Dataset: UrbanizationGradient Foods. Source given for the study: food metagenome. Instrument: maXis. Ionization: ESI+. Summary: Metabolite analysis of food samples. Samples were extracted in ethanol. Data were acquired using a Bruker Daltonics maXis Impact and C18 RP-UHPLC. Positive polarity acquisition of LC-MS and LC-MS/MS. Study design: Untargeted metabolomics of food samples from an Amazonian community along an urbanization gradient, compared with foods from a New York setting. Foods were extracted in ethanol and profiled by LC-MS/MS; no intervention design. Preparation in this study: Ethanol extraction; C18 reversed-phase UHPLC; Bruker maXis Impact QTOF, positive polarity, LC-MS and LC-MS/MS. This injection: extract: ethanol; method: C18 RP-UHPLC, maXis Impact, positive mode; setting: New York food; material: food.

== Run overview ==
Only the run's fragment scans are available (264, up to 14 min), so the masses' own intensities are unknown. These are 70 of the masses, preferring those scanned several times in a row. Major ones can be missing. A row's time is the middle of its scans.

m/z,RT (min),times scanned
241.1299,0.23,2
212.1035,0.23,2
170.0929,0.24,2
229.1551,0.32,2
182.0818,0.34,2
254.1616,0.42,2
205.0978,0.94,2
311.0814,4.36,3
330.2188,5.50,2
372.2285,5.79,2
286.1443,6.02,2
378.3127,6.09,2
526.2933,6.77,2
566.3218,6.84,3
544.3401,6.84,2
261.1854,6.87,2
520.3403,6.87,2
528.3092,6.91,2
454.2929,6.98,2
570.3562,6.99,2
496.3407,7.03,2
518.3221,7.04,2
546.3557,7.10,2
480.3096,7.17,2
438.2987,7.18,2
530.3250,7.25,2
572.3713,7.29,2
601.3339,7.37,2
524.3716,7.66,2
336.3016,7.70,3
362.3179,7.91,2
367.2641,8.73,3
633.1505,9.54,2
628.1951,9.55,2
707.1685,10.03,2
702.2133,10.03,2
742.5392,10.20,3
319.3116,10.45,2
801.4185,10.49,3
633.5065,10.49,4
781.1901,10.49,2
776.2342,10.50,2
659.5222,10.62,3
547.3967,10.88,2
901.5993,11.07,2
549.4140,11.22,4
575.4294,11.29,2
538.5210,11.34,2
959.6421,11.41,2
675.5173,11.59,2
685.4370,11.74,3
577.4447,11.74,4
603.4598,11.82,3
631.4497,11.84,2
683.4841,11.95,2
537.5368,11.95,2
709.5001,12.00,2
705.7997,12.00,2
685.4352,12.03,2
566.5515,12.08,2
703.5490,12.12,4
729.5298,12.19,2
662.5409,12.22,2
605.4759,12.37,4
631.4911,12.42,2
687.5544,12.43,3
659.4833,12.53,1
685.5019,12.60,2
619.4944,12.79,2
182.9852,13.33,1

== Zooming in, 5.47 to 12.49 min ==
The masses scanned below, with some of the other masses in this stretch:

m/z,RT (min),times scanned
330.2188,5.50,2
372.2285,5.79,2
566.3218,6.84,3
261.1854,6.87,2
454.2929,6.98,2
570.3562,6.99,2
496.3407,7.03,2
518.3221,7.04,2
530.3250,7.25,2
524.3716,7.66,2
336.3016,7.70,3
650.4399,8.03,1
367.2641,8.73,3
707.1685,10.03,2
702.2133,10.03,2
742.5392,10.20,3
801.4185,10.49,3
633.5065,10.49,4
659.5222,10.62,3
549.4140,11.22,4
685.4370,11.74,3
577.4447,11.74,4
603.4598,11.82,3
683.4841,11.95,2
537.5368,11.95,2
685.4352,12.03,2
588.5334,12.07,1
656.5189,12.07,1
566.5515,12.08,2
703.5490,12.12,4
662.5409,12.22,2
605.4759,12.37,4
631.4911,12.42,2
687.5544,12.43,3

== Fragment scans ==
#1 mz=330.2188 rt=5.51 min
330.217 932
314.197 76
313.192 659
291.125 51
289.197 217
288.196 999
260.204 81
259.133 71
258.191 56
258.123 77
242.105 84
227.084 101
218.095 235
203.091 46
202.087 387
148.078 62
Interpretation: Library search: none. Tentative formulas, best first: C19H28N3O2+, score 0.87. If right, neutral C19H27N3O2, [M+H]+. Under C19H28N3O2+: fragment formulas: 313.192 C19H25N2O2+, 288.196 C18H26NO2+, 202.087 C12H12NO2+.

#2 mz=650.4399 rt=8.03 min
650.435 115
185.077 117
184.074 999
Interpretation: Probably PC 25:1;O, C33H64NO9P, as [M+H]+. Estimated probability 0.82.
Peaks:
  184.074 C5H15NO4P+
  650.435 C33H65NO9P+ (precursor)

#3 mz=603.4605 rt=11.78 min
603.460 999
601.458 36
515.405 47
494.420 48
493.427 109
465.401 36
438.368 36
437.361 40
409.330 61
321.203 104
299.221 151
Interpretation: Best ion formula, uncertain: C35H64NaO6+.
Peaks:
  299.221 C15H32NaO4+
  409.330 C23H46NaO4+
  437.361 C25H50NaO4+

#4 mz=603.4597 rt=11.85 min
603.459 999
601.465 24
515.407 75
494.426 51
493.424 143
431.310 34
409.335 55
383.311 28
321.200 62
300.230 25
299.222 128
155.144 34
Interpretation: Best ion formula, uncertain: C35H64NaO6+.
Peaks:
  155.144 C10H19O+
  409.335 C25H45O4+
  493.424 C29H58NaO4+
  603.459 C35H64NaO6+ (precursor)

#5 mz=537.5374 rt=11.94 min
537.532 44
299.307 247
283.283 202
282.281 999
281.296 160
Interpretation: Tentatively N-[2-(hexadecanoylamino)ethyl]hexadecanamide, CCCCCCCCCCCCCCCC(=O)NCCNC(=O)CCCCCCCCCCCCCCC or a related isomer (C34H68N2O2, [M+H]+). Estimated probability 0.68. Class: Fatty Acyls.
Peaks:
  281.296 C18H37N2+
  282.281 C18H36NO+
  299.307 C18H39N2O+
  537.532 C34H69N2O2+ (precursor)

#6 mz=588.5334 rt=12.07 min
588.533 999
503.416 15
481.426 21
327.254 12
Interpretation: The ion is C36H71NNaO3+. This ion alone may not settle the call.

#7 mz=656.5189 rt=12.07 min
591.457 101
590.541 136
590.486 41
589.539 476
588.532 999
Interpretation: Likely inorganic or metal-containing ion. Estimated probability 0.80.

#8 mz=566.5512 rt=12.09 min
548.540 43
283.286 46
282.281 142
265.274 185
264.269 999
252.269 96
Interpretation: [M+H]+ of Cer 18:1;O2/18:0, C36H71NO3 (rule-based lipid annotation).
Peaks:
  252.269 C17H34N+
  264.269 C18H34N+
  282.281 C18H36NO+

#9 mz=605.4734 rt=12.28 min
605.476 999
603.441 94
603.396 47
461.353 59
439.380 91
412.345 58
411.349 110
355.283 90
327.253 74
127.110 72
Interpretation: Ion C35H66NaO6+, likely [M+Na]+ of C35H66O6; structure open. Estimated probability 0.88. Class: Glycerolipids. A better scan would help confirm this.
Peaks:
  355.283 C19H40NaO4+
  411.349 C25H47O4+
  439.380 C27H51O4+
  605.476 C35H66NaO6+ (precursor)

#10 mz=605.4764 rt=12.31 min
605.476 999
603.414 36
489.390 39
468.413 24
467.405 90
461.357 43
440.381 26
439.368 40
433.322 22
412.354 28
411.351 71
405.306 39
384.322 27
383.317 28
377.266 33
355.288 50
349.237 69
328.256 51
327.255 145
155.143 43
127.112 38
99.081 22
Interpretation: The ion is C35H66NaO6+. A better scan would help confirm this.

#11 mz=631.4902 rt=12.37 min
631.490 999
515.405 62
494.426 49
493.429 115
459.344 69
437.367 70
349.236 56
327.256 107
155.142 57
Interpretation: Best ion formula, uncertain: C37H68NaO6+. A better scan would help confirm this.

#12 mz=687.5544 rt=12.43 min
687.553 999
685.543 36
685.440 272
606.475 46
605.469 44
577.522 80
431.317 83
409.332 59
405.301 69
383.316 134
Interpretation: The ion is C41H76NaO6+. Estimated probability 1.00. Class: Glycerolipids.
Peaks:
  431.317 C25H44NaO4+
  687.553 C41H76NaO6+ (precursor)

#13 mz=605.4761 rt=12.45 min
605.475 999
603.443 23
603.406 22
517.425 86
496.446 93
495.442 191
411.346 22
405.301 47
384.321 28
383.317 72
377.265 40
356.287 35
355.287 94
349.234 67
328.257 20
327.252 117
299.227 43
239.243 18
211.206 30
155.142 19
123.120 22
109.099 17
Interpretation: Best ion formula, uncertain: C35H66NaO6+.
Peaks:
  211.206 C14H27O+
  327.252 C17H36NaO4+
  355.287 C21H39O4+
  405.301 C23H42NaO4+
  411.346 C23H48NaO4+
  605.475 C35H66NaO6+ (precursor)

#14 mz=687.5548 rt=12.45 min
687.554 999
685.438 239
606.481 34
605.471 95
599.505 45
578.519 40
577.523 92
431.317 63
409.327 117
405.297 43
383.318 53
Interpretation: The ion is C41H76NaO6+. A better scan would help confirm this.

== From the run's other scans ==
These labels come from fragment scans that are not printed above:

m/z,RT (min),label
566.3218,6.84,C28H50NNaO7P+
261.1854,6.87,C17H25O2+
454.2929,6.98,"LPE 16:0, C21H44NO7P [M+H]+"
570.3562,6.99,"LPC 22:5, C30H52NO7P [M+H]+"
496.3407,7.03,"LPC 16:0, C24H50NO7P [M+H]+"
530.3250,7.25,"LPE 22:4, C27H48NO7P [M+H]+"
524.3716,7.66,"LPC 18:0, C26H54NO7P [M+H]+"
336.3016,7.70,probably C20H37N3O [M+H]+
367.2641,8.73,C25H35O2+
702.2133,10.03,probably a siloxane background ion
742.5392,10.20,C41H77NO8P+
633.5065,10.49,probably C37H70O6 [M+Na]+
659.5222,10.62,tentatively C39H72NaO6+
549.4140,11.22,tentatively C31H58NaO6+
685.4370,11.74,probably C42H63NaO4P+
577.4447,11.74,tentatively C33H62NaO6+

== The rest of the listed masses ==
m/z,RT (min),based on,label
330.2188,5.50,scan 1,no label
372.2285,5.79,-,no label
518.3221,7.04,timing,probably [M+Na]+ of the molecule that gives 496.3407 (LPC 16:0)
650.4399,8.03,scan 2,"likely PC 25:1;O, C33H64NO9P [M+H]+"
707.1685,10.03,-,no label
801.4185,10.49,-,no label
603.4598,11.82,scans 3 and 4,tentatively C35H64NaO6+
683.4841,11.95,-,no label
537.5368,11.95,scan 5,"tentatively N-[2-(hexadecanoylamino)ethyl]hexadecanamide or an isomer, C34H68N2O2 [M+H]+, usually a lab contaminant"
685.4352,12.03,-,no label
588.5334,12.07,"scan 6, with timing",probably [M+Na]+ of the molecule that gives 566.5515 (Cer 18:1;O2/18:0)
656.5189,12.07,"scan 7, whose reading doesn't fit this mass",no label
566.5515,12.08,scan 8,"Cer 18:1;O2/18:0, C36H71NO3 [M+H]+"
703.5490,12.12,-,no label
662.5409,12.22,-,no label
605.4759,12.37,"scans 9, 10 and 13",probably C35H66O6 [M+Na]+
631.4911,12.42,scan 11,tentatively C37H68NaO6+
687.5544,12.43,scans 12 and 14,C41H76NaO6+

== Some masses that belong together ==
- At 7.03 min, 2 masses probably come from one molecule, LPC 16:0 (C24H50NO7P): 496.3407 [M+H]+ and 518.3221 [M+Na]+.
- At 12.08 min, 2 masses probably come from one molecule, Cer 18:1;O2/18:0 (C36H71NO3): 566.5515 [M+H]+ and 588.5334 [M+Na]+.